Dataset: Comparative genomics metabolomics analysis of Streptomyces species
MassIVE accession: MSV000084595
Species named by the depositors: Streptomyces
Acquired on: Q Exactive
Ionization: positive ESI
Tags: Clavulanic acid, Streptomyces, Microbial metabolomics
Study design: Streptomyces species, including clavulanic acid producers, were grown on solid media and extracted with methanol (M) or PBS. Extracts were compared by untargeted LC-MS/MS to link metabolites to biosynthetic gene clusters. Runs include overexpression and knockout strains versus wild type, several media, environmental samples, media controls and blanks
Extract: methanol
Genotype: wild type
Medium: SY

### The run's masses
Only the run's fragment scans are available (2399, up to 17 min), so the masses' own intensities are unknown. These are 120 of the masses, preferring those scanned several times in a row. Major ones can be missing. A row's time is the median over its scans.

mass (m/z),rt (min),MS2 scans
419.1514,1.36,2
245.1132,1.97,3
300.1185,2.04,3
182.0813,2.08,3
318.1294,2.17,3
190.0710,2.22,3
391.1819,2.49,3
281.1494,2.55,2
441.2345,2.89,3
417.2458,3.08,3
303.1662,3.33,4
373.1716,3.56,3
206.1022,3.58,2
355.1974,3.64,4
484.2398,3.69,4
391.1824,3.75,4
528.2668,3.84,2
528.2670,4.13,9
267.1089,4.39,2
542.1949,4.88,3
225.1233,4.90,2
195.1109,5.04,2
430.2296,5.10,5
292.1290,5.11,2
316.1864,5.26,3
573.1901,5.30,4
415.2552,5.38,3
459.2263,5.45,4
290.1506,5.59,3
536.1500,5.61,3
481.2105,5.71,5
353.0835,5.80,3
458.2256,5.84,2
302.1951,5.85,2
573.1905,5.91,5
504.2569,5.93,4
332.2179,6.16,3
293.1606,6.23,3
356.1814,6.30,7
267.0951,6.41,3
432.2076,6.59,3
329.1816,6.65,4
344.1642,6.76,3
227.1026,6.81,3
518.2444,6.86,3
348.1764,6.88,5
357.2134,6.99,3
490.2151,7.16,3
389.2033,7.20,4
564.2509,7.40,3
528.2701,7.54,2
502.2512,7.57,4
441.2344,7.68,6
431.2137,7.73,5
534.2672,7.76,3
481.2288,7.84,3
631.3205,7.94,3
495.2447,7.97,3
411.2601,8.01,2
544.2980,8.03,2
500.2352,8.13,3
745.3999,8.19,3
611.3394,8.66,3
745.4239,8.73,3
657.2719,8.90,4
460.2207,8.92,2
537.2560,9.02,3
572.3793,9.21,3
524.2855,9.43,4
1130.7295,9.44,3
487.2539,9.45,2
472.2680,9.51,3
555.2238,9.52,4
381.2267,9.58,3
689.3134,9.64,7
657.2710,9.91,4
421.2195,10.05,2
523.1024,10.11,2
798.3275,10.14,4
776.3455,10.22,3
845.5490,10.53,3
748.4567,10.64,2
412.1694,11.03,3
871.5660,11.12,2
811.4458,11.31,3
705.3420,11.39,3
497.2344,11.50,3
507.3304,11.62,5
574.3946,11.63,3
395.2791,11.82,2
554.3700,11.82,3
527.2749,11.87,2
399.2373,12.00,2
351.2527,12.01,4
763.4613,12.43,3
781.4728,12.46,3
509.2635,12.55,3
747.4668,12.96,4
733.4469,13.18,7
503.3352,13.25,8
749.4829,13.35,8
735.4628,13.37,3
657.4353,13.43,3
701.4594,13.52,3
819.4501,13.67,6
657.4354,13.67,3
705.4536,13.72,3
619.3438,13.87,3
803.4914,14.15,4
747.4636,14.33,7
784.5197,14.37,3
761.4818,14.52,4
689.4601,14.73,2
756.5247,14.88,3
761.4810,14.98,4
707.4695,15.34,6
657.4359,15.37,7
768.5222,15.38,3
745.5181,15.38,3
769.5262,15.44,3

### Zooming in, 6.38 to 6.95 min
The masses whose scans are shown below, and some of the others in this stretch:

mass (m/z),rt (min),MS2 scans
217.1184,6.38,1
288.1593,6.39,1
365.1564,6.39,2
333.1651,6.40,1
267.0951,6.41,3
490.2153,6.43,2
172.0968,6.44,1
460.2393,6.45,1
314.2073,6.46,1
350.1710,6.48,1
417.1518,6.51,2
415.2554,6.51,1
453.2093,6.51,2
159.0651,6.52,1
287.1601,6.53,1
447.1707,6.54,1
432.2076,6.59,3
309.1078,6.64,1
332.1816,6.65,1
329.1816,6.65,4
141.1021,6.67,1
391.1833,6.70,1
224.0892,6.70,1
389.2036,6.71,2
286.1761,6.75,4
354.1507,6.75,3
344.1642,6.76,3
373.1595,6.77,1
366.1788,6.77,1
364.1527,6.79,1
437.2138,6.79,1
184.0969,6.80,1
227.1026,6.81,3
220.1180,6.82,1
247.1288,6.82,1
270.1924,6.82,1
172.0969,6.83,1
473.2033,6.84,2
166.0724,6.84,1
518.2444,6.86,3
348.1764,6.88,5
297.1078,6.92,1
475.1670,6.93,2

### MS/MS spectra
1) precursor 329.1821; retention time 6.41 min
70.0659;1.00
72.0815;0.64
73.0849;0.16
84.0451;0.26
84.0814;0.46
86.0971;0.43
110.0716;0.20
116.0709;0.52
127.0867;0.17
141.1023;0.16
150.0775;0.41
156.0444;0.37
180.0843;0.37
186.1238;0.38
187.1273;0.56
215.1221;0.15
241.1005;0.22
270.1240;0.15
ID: Tentative composition C14H25N4O5+. Another ion of the same compound would help confirm this. Confidence 0.73.
Peak formulas, by exact mass: 70.0659: C4H8N+; 72.0815: C4H10N+; 84.0451: C4H6NO+; 84.0814: C5H10N+; 86.0971: C5H12N+; 110.0716: C5H8N3+; 116.0709: C5H10NO2+; 127.0867: C6H11N2O+; 141.1023: C7H13N2O+; 156.0444: C10H6NO+; 186.1238: C8H16N3O2+

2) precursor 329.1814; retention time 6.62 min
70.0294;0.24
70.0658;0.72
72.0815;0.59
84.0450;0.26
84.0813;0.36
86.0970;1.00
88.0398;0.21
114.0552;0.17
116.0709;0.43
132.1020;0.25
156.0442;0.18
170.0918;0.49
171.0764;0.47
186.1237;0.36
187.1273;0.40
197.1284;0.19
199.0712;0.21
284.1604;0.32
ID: Tentative composition C14H25N4O5+. A better scan would help confirm this. Confidence 0.80.
Peak formulas, by exact mass: 70.0294: C3H4NO+; 70.0658: C4H8N+; 72.0815: C4H10N+; 84.0450: C4H6NO+; 84.0813: C5H10N+; 86.0970: C5H12N+; 88.0398: C3H6NO2+; 114.0552: C5H8NO2+; 116.0709: C5H10NO2+; 132.1020: C6H14NO2+; 156.0442: C10H6NO+; 170.0918: C7H12N3O2+; 171.0764: C7H11N2O3+; 186.1237: C8H16N3O2+; 197.1284: C10H17N2O2+; 199.0712: C8H11N2O4+; 284.1604: C13H22N3O4+ (loss of CH3NO)

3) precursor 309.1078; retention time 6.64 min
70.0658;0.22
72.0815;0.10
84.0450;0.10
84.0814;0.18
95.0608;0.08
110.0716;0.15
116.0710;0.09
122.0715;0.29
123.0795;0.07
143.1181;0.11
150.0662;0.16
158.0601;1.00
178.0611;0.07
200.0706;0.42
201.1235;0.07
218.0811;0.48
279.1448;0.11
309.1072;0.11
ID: Candidate ion formulas, none certain: C14H17N2O6+ 0.91. The first would be C14H16N2O6 as [M+H]+. Under C14H17N2O6+: assigned product ions: 218.0811 C12H12NO3+, 200.0706 C12H10NO2+, 158.0601 C10H8NO+, 116.0710 C5H10NO2+, 95.0608 C5H7N2+, 84.0814 C5H10N+, 84.0450 C4H6NO+, 72.0815 C4H10N+, 70.0658 C4H8N+.

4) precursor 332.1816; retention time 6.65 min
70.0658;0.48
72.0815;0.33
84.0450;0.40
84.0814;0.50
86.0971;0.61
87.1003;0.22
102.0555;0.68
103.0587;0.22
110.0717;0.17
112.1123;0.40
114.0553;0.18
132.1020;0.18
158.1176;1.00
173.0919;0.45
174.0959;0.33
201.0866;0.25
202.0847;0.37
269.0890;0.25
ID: Likely formula C14H25N3O6 ([M+H]+, ion C14H26N3O6+). Confidence 0.76.
Peak formulas, by exact mass: 70.0658: C4H8N+; 72.0815: C4H10N+; 84.0450: C4H6NO+; 84.0814: C5H10N+; 86.0971: C5H12N+; 102.0555: C4H8NO2+; 110.0717: C5H8N3+; 112.1123: C7H14N+; 114.0553: C5H8NO2+; 132.1020: C6H14NO2+; 158.1176: C8H16NO2+; 173.0919: C7H13N2O3+; 201.0866: C8H13N2O4+
Ranked candidates for C14H25N3O6 [M+H]+: Glu-Ala-Leu, CC(C)CC(NC(=O)C(C)NC(=O)C(N)CCC(=O)O)C(=O)O 0.07; Glu-Ala-Ile, CCC(C)C(NC(=O)C(C)NC(=O)C(N)CCC(=O)O)C(=O)O 0.07; Ala-Glu-Ile, CCC(C)C(NC(=O)C(CCC(=O)O)NC(=O)C(C)N)C(=O)O 0.06; none of these 0.80

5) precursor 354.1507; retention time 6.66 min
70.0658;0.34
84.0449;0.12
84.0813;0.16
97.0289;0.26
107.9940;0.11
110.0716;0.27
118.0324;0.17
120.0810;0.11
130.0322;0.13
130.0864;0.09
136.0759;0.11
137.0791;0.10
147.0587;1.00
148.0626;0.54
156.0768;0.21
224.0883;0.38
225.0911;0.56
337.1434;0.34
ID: Small ions: 156.0768 C6H10N3O2+, 136.0759 C8H10NO+, 130.0864 C6H12NO2+, 120.0810 C8H10N+, 110.0716 C5H8N3+, 97.0289 C5H5O2+, 84.0813 C5H10N+, 84.0449 C4H6NO+. Commonly read as 110.0716 (histidine immonium), 84.0813 (lysine or pipecolate immonium), though other structures fit.

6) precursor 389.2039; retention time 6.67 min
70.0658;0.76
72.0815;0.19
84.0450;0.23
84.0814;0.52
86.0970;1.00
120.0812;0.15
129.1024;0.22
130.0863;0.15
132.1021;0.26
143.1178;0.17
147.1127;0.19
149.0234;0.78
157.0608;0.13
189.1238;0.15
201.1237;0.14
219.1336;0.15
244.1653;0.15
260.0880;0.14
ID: Tentative composition C16H29N4O7+. Another ion of the same compound would help confirm this. Confidence 0.66.
Peak formulas, by exact mass: 70.0658: C4H8N+; 72.0815: C4H10N+; 84.0450: C4H6NO+; 84.0814: C5H10N+; 86.0970: C5H12N+; 120.0812: C8H10N+; 129.1024: C6H13N2O+; 130.0863: C6H12NO2+; 132.1021: C6H14NO2+; 143.1178: C7H15N2O+; 147.1127: C6H15N2O2+; 149.0234: C8H5O3+; 157.0608: C6H9N2O3+; 189.1238: C8H17N2O3+; 201.1237: C9H17N2O3+; 219.1336: C9H19N2O4+; 244.1653: C11H22N3O3+; 260.0880: C9H14N3O6+

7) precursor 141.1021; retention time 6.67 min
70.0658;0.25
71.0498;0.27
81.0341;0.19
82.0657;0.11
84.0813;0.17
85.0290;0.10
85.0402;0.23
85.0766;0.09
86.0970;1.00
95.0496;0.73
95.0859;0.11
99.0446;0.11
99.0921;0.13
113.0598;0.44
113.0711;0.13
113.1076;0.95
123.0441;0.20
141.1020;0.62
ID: The ion is C7H13N2O+. Confidence 0.99.
Peak formulas, by exact mass: 70.0658: C4H8N+ (loss of C3H5NO); 71.0498: C4H7O+ (loss of C3H6N2); 81.0341: C5H5O+ (loss of C2H8N2); 82.0657: C5H8N+ (loss of C2H5NO); 84.0813: C5H10N+ (loss of C2H3NO); 85.0402: C3H5N2O+ (loss of C4H8); 85.0766: C4H9N2+ (loss of C3H4O); 86.0970: C5H12N+ (loss of C2HNO); 95.0496: C6H7O+ (loss of CH6N2); 99.0921: C5H11N2+ (loss of C2H2O); 113.0711: C5H9N2O+ (loss of C2H4); 113.1076: C6H13N2+ (loss of CO); 141.1020: C7H13N2O+ precursor

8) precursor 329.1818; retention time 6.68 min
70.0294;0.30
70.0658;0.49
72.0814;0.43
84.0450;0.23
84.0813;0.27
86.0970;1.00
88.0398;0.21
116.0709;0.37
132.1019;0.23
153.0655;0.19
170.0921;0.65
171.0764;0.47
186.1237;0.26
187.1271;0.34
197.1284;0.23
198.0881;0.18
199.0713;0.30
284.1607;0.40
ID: Tentative composition C14H25N4O5+. Confidence 0.81.
Peak formulas, by exact mass: 70.0294: C3H4NO+; 70.0658: C4H8N+; 72.0814: C4H10N+; 84.0450: C4H6NO+; 84.0813: C5H10N+; 86.0970: C5H12N+; 88.0398: C3H6NO2+; 116.0709: C5H10NO2+; 132.1019: C6H14NO2+; 153.0655: C7H9N2O2+; 170.0921: C7H12N3O2+; 171.0764: C7H11N2O3+; 186.1237: C8H16N3O2+; 197.1284: C10H17N2O2+; 198.0881: C8H12N3O3+; 199.0713: C8H11N2O4+; 284.1607: C13H22N3O4+ (loss of CH3NO)

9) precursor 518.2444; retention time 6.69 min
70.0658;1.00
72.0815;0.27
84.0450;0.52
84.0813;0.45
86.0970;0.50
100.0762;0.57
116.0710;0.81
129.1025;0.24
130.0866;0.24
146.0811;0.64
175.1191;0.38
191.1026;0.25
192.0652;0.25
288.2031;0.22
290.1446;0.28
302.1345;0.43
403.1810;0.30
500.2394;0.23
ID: Small ions: 146.0811 C6H12NO3+, 130.0866 C6H12NO2+, 129.1025 C6H13N2O+, 116.0710 C5H10NO2+, 100.0762 C5H10NO+, 86.0970 C5H12N+, 84.0813 C5H10N+, 84.0450 C4H6NO+. Commonly read as 86.0970 (leucine or isoleucine immonium), 84.0813 (lysine or pipecolate immonium), 84.0450 (glutamate or glutamine fragment), though other structures fit.

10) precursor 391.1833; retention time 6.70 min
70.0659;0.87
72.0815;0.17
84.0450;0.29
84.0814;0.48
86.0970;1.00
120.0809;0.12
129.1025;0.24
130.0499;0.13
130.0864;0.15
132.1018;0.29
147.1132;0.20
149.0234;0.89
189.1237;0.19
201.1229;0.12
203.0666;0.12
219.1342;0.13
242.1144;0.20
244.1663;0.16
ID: Likely formula C15H26N4O8 ([M+H]+, ion C15H27N4O8+). Confidence 0.73.
Peak formulas, by exact mass: 70.0659: C4H8N+; 72.0815: C4H10N+; 84.0450: C4H6NO+; 84.0814: C5H10N+; 86.0970: C5H12N+; 120.0809: C8H10N+; 129.1025: C6H13N2O+; 130.0499: C5H8NO3+; 130.0864: C6H12NO2+; 132.1018: C6H14NO2+; 147.1132: C6H15N2O2+; 149.0234: C8H5O3+; 189.1237: C8H17N2O3+; 201.1229: C9H17N2O3+; 203.0666: C7H11N2O5+; 219.1342: C9H19N2O4+; 242.1144: C10H16N3O4+; 244.1663: C11H22N3O3+
Ranked candidates for C15H26N4O8 [M+H]+: CCC(C)C(NC(=O)CNC(=O)C(CC(=O)O)NC(=O)C(N)CO)C(=O)O (in silico) 0.07; CC(C)CC(NC(=O)CNC(=O)C(CC(=O)O)NC(=O)C(N)CO)C(=O)O (in silico) 0.03; none of these 0.90

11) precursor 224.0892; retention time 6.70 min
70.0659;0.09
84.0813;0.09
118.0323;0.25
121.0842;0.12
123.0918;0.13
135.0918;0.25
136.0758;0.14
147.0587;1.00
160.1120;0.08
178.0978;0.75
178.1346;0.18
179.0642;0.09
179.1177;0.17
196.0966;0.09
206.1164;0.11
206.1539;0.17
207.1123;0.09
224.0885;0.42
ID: The ion is C9H15NNaO4+. Another ion of the same compound would help confirm this.

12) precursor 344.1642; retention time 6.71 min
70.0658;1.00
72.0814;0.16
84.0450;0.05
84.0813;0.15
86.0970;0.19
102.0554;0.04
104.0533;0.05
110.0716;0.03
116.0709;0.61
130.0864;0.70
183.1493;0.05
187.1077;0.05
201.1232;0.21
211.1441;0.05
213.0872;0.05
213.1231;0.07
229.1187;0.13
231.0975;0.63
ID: [M+H]+ of C15H25N3O4S; a weak lead is Met-Pro-Pro, CSCCC(N)C(=O)N1CCCC1C(=O)N1CCCC1C(=O)O or something close to it. Confidence 0.58. Class: Polypeptides.
Peak formulas, by exact mass: 70.0658: C4H8N+; 72.0814: C4H10N+; 84.0450: C4H6NO+; 84.0813: C5H10N+; 86.0970: C5H12N+; 102.0554: C4H8NO2+; 104.0533: C4H10NS+; 116.0709: C5H10NO2+; 130.0864: C6H12NO2+; 183.1493: C10H19N2O+; 187.1077: C8H15N2O3+; 201.1232: C9H17N2O3+; 211.1441: C11H19N2O2+; 213.0872: C9H13N2O4+; 213.1231: C10H17N2O3+; 229.1187: C10H17N2O4+

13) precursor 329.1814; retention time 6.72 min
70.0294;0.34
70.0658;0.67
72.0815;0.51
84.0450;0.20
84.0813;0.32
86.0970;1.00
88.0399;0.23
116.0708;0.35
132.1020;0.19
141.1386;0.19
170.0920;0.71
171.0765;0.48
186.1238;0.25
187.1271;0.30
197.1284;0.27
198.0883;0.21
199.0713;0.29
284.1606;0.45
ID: Tentative composition C14H25N4O5+. A better scan would help confirm this. Confidence 0.80.
Peak formulas, by exact mass: 70.0294: C3H4NO+; 70.0658: C4H8N+; 72.0815: C4H10N+; 84.0450: C4H6NO+; 84.0813: C5H10N+; 86.0970: C5H12N+; 88.0399: C3H6NO2+; 116.0708: C5H10NO2+; 132.1020: C6H14NO2+; 141.1386: C8H17N2+; 170.0920: C7H12N3O2+; 171.0765: C7H11N2O3+; 186.1238: C8H16N3O2+; 197.1284: C10H17N2O2+; 198.0883: C8H12N3O3+; 199.0713: C8H11N2O4+; 284.1606: C13H22N3O4+ (loss of CH3NO)

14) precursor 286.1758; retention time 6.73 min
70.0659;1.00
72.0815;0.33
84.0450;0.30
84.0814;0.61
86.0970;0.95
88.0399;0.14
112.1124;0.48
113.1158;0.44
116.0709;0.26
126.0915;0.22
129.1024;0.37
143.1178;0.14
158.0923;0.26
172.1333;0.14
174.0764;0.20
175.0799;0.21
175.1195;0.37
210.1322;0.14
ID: Likely formula C13H23N3O4 ([M+H]+, ion C13H24N3O4+). A better scan would help confirm this. Confidence 0.91.
Peak formulas, by exact mass: 70.0659: C4H8N+; 72.0815: C4H10N+; 84.0450: C4H6NO+; 84.0814: C5H10N+; 86.0970: C5H12N+; 88.0399: C3H6NO2+; 112.1124: C7H14N+; 116.0709: C5H10NO2+; 126.0915: C7H12NO+; 129.1024: C6H13N2O+; 143.1178: C7H15N2O+; 158.0923: C6H12N3O2+; 172.1333: C9H18NO2+; 174.0764: C7H12NO4+

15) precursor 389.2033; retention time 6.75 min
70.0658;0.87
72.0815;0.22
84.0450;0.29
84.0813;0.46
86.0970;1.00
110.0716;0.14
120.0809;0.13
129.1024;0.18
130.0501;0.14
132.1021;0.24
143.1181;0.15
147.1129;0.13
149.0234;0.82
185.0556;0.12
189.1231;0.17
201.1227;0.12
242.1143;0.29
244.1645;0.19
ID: Tentative composition C16H29N4O7+. Another ion of the same compound would help confirm this. Confidence 0.71.
Peak formulas, by exact mass: 70.0658: C4H8N+; 72.0815: C4H10N+; 84.0450: C4H6NO+; 84.0813: C5H10N+; 86.0970: C5H12N+; 110.0716: C5H8N3+; 120.0809: C8H10N+; 129.1024: C6H13N2O+; 130.0501: C5H8NO3+; 132.1021: C6H14NO2+; 143.1181: C7H15N2O+; 147.1129: C6H15N2O2+; 149.0234: C8H5O3+; 185.0556: C7H9N2O4+; 189.1231: C8H17N2O3+; 242.1143: C10H16N3O4+

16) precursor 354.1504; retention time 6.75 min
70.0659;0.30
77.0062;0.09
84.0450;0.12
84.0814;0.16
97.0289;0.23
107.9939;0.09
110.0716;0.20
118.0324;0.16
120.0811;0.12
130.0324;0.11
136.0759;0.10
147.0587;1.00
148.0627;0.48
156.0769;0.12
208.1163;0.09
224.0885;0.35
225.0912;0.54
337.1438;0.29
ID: Small ions: 156.0769 C6H10N3O2+, 136.0759 C8H10NO+, 120.0811 C8H10N+, 110.0716 C5H8N3+, 97.0289 C5H5O2+, 84.0814 C5H10N+. Commonly read as 110.0716 (histidine immonium), 84.0814 (lysine or pipecolate immonium), though other structures fit.

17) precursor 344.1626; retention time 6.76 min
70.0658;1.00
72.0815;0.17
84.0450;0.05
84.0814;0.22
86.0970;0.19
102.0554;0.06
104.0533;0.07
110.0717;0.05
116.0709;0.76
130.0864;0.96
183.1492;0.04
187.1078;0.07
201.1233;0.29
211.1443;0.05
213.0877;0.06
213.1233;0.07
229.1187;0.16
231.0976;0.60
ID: [M+H]+ of C15H25N3O4S; a weak lead is Met-Pro-Pro, CSCCC(N)C(=O)N1CCCC1C(=O)N1CCCC1C(=O)O or something close to it. Confidence 0.57.
Peak formulas, by exact mass: 70.0658: C4H8N+; 72.0815: C4H10N+; 84.0450: C4H6NO+; 84.0814: C5H10N+; 86.0970: C5H12N+; 102.0554: C4H8NO2+; 104.0533: C4H10NS+; 110.0717: C5H8N3+; 116.0709: C5H10NO2+; 130.0864: C6H12NO2+; 183.1492: C10H19N2O+; 187.1078: C8H15N2O3+; 201.1233: C9H17N2O3+; 211.1443: C11H19N2O2+; 213.0877: C9H13N2O4+; 213.1233: C10H17N2O3+; 229.1187: C10H17N2O4+

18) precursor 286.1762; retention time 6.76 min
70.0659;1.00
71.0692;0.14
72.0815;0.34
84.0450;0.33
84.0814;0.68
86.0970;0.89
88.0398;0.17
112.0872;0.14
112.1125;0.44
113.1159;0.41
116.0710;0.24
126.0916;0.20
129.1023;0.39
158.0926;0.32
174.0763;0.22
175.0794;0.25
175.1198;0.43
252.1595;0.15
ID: Likely formula C13H23N3O4 ([M+H]+, ion C13H24N3O4+). A better scan would help confirm this. Confidence 0.91.
Peak formulas, by exact mass: 70.0659: C4H8N+; 72.0815: C4H10N+; 84.0450: C4H6NO+; 84.0814: C5H10N+; 86.0970: C5H12N+; 88.0398: C3H6NO2+; 112.0872: C5H10N3+; 112.1125: C7H14N+; 116.0710: C5H10NO2+; 126.0916: C7H12NO+; 129.1023: C6H13N2O+; 158.0926: C6H12N3O2+; 174.0763: C7H12NO4+

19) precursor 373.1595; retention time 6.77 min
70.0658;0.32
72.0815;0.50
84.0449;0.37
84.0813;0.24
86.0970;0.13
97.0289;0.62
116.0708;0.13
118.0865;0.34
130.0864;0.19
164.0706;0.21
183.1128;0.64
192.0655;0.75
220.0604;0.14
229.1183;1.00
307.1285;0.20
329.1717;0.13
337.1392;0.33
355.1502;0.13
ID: Tentative composition C16H25N2O8+. Confidence 0.80.
Peak formulas, by exact mass: 70.0658: C4H8N+; 72.0815: C4H10N+; 84.0449: C4H6NO+; 84.0813: C5H10N+; 86.0970: C5H12N+; 97.0289: C5H5O2+; 116.0708: C5H10NO2+; 118.0865: C5H12NO2+; 130.0864: C6H12NO2+; 164.0706: C9H10NO2+; 183.1128: C9H15N2O2+; 192.0655: C10H10NO3+; 229.1183: C10H17N2O4+; 307.1285: C15H19N2O5+; 329.1717: C15H25N2O6+ (loss of CO2); 337.1392: C16H21N2O6+ (loss of 2 H2O); 355.1502: C16H23N2O7+ (loss of H2O)

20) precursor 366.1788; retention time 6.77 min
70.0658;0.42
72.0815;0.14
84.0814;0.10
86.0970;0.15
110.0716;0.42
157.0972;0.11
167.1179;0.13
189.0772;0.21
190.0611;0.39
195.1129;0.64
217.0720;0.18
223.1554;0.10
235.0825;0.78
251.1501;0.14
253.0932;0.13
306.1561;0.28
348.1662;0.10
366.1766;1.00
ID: Small ions: 167.1179 C9H15N2O+, 157.0972 C7H13N2O2+, 110.0716 C5H8N3+, 86.0970 C5H12N+. Commonly read as 110.0716 (histidine immonium), 86.0970 (leucine or isoleucine immonium), though other structures fit.

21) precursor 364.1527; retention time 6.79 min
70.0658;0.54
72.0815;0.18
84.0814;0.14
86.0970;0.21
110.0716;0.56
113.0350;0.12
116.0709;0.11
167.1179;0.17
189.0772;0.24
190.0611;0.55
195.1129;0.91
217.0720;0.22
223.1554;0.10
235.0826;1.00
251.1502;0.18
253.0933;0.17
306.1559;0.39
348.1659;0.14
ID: Likely formula C14H25N3O6S ([M+H]+, ion C14H26N3O6S+). A better scan would help confirm this. Confidence 0.82.
Peak formulas, by exact mass: 70.0658: C4H8N+; 72.0815: C4H10N+; 84.0814: C5H10N+; 86.0970: C5H12N+; 110.0716: C5H8N3+; 113.0350: C4H5N2O2+; 116.0709: C5H10NO2+; 167.1179: C9H15N2O+; 190.0611: C9H8N3O2+; 195.1129: C10H15N2O2+; 217.0720: C9H13O6+; 223.1554: C10H23O5+; 251.1502: C11H23O6+
Ranked candidates for C14H25N3O6S [M+H]+: Val-Asp-Met, CSCCC(NC(=O)C(CC(=O)O)NC(=O)C(N)C(C)C)C(=O)O 0.31; none of these 0.69

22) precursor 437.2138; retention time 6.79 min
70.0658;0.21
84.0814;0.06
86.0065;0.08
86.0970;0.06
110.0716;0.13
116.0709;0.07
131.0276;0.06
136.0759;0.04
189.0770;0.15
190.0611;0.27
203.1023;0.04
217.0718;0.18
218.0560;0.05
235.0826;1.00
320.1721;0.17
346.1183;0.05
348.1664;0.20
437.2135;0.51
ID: Tentative composition C19H29N6O6+. Confidence 0.60.
Peak formulas, by exact mass: 70.0658: C4H8N+; 84.0814: C5H10N+; 86.0970: C5H12N+; 110.0716: C5H8N3+; 116.0709: C5H10NO2+; 190.0611: C9H8N3O2+; 218.0560: C10H8N3O3+; 235.0826: C10H11N4O3+; 320.1721: C15H22N5O3+; 348.1664: C16H22N5O4+ (loss of C3H7NO2); 437.2135: C19H29N6O6+ precursor

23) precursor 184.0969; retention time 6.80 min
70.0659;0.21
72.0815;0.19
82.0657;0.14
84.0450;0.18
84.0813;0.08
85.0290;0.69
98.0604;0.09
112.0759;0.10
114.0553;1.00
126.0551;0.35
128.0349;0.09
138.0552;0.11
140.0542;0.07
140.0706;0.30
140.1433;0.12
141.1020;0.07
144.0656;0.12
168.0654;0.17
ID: Tentative composition C9H14NO3+. Confidence 0.77.
Peak formulas, by exact mass: 70.0659: C4H8N+; 72.0815: C4H10N+; 82.0657: C5H8N+; 84.0450: C4H6NO+; 84.0813: C5H10N+; 85.0290: C4H5O2+ (loss of C5H9NO); 98.0604: C5H8NO+ (loss of C4H6O2); 112.0759: C6H10NO+ (loss of C3H4O2); 114.0553: C5H8NO2+ (loss of C4H6O); 126.0551: C6H8NO2+ (loss of C3H6O); 128.0349: C5H6NO3+ (loss of C4H8); 138.0552: C7H8NO2+ (loss of C2H6O); 140.0706: C7H10NO2+ (loss of C2H4O); 144.0656: C6H10NO3+ (loss of C3H4); 168.0654: C8H10NO3+ (loss of CH4)

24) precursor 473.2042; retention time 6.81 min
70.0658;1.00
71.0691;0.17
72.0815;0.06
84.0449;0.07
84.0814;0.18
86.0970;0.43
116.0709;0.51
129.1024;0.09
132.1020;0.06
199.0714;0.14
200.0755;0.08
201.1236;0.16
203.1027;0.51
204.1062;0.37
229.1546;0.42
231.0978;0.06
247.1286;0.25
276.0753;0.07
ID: Small ions: 132.1020 C6H14NO2+, 129.1024 C6H13N2O+, 116.0709 C5H10NO2+, 86.0970 C5H12N+, 84.0814 C5H10N+, 84.0449 C4H6NO+. Commonly read as 86.0970 (leucine or isoleucine immonium), 84.0814 (lysine or pipecolate immonium), though other structures fit.

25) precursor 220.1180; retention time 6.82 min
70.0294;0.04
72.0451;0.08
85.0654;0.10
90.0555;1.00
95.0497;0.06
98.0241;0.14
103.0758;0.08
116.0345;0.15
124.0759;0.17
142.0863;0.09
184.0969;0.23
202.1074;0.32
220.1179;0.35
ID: [M+H]+ of pantothenic acid (C9H17NO5); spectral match. O=C(O)CCNC(=O)C(O)C(C)(C)CO. (Organic oxygen compounds > Organooxygen compounds).
Peak formulas, by exact mass: 70.0294: C3H4NO+; 72.0451: C3H6NO+; 85.0654: C5H9O+; 90.0555: C3H8NO2+; 95.0497: C6H7O+; 98.0241: C4H4NO2+; 103.0758: C5H11O2+; 116.0345: C4H6NO3+; 124.0759: C7H10NO+; 142.0863: C7H12NO2+ (loss of C2H6O3); 184.0969: C9H14NO3+ (loss of 2 H2O); 202.1074: C9H16NO4+ (loss of H2O); 220.1179: C9H18NO5+ precursor

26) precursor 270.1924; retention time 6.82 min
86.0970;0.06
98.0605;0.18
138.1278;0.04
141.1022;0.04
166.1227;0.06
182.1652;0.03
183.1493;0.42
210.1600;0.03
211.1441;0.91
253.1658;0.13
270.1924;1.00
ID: Likely formula C12H23N5O2 ([M+H]+, ion C12H24N5O2+). Confidence 1.00. Class: Carboxylic acids and derivatives.
Peak formulas, by exact mass: 86.0970: C5H12N+; 98.0605: C5H8NO+; 138.1278: C9H16N+; 141.1022: C7H13N2O+; 166.1227: C10H16NO+; 183.1493: C10H19N2O+ (loss of C2H5N3O); 211.1441: C11H19N2O2+ (loss of CH5N3); 253.1658: C12H21N4O2+ (loss of NH3); 270.1924: C12H24N5O2+ precursor
Ranked candidates for C12H23N5O2 [M+H]+: cyclo(L-Leu-Arg), CC(C)CC1NC(=O)C(CCCNC(=N)N)NC1=O 0.44; CCC(C)C1NC(=O)C(CCCNC(=N)N)NC1=O (in silico) 0.07; none of these 0.49

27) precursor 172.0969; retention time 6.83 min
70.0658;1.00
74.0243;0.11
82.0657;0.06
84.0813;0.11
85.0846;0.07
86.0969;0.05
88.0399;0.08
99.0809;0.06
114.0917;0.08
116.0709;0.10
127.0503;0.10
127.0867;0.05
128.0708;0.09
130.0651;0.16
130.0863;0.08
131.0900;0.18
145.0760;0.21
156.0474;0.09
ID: Likely formula C8H13NO3 ([M+H]+, ion C8H14NO3+). Confidence 0.83.
Peak formulas, by exact mass: 70.0658: C4H8N+; 74.0243: C2H4NO2+ (loss of C6H10O); 82.0657: C5H8N+ (loss of C3H6O3); 84.0813: C5H10N+ (loss of C3H4O3); 86.0969: C5H12N+ (loss of C3H2O3); 88.0399: C3H6NO2+ (loss of C5H8O); 99.0809: C6H11O+ (loss of C2H3NO2); 114.0917: C6H12NO+ (loss of C2H2O2); 116.0709: C5H10NO2+ (loss of C3H4O); 128.0708: C6H10NO2+ (loss of C2H4O); 130.0863: C6H12NO2+ (loss of C2H2O)

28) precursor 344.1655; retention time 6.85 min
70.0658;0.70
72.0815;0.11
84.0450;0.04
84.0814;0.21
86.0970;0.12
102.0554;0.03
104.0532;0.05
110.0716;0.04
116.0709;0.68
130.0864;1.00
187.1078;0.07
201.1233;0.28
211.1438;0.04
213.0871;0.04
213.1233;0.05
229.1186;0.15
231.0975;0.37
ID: Small ions: 130.0864 C6H12NO2+, 116.0709 C5H10NO2+, 86.0970 C5H12N+, 84.0814 C5H10N+. Commonly read as 84.0814 (lysine or pipecolate immonium), though other structures fit.

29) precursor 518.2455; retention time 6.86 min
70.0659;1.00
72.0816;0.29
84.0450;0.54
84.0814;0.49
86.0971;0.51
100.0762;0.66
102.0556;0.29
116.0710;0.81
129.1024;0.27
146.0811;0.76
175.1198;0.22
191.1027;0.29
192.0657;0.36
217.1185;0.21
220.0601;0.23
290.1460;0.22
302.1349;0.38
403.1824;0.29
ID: Small ions: 146.0811 C6H12NO3+, 129.1024 C6H13N2O+, 116.0710 C5H10NO2+, 102.0556 C4H8NO2+, 100.0762 C5H10NO+, 86.0971 C5H12N+, 84.0814 C5H10N+. Commonly read as 86.0971 (leucine or isoleucine immonium), 84.0814 (lysine or pipecolate immonium), though other structures fit.

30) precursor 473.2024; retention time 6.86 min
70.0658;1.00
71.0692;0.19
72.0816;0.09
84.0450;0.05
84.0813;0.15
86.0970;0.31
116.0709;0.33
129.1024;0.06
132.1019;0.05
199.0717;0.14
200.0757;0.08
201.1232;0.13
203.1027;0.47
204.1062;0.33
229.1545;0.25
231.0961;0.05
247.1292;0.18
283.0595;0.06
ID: Small ions: 129.1024 C6H13N2O+, 116.0709 C5H10NO2+, 86.0970 C5H12N+, 84.0813 C5H10N+. Commonly read as 86.0970 (leucine or isoleucine immonium), 84.0813 (lysine or pipecolate immonium), though other structures fit.

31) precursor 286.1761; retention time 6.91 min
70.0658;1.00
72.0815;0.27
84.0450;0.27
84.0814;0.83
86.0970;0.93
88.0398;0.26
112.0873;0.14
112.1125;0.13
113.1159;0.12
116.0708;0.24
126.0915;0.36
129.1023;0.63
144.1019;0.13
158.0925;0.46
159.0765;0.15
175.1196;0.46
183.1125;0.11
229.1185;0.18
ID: Tentative composition C13H24N3O4+. Confidence 0.60.
Peak formulas, by exact mass: 70.0658: C4H8N+; 72.0815: C4H10N+; 84.0450: C4H6NO+; 84.0814: C5H10N+; 86.0970: C5H12N+; 88.0398: C3H6NO2+; 112.0873: C5H10N3+; 112.1125: C7H14N+; 116.0708: C5H10NO2+; 126.0915: C7H12NO+; 129.1023: C6H13N2O+; 144.1019: C7H14NO2+; 158.0925: C6H12N3O2+; 159.0765: C6H11N2O3+; 183.1125: C9H15N2O2+; 229.1185: C10H17N2O4+ (loss of C3H7N)

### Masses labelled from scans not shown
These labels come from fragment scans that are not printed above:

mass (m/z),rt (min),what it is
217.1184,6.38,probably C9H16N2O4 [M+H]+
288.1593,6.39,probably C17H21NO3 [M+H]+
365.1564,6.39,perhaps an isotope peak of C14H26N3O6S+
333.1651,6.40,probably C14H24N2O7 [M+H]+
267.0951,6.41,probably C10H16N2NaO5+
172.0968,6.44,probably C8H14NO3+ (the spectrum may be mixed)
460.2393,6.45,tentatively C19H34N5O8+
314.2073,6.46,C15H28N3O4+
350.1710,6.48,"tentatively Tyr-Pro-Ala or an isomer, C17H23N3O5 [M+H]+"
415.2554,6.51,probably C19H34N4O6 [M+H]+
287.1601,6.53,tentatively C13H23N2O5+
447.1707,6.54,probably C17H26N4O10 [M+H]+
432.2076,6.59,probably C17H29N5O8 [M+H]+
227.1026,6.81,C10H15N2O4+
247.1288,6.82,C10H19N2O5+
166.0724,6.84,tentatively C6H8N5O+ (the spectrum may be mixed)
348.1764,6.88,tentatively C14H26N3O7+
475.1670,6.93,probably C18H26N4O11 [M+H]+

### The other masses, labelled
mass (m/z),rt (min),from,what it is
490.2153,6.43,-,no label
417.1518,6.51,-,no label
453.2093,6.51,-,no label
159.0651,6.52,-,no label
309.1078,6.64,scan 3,no label
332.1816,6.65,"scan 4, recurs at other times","probably C14H25N3O6 [M+H]+ (perhaps background, or a peak's tail)"
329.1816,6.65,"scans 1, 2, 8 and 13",tentatively C14H25N4O5+
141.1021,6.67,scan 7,C7H13N2O+
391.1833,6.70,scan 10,probably C15H26N4O8 [M+H]+
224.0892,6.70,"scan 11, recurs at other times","probably C9H15NNaO4+ (perhaps background, or a peak's tail)"
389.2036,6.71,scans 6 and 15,tentatively C16H29N4O7+
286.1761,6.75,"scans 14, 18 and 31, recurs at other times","probably C13H23N3O4 [M+H]+ (perhaps background, or a peak's tail)"
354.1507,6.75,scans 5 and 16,no label
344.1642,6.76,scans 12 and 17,"tentatively Met-Pro-Pro or an isomer, C15H25N3O4S [M+H]+"
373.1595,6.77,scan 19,tentatively C16H25N2O8+
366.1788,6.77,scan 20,no label
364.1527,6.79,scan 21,probably C14H25N3O6S [M+H]+
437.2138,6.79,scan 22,tentatively C19H29N6O6+
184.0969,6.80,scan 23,tentatively C9H14NO3+
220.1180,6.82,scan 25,"putatively pantothenic acid, C9H17NO5 [M+H]+"
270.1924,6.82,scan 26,probably C12H23N5O2 [M+H]+
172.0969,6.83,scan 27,probably C8H13NO3 [M+H]+
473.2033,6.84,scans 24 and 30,no label
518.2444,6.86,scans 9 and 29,no label
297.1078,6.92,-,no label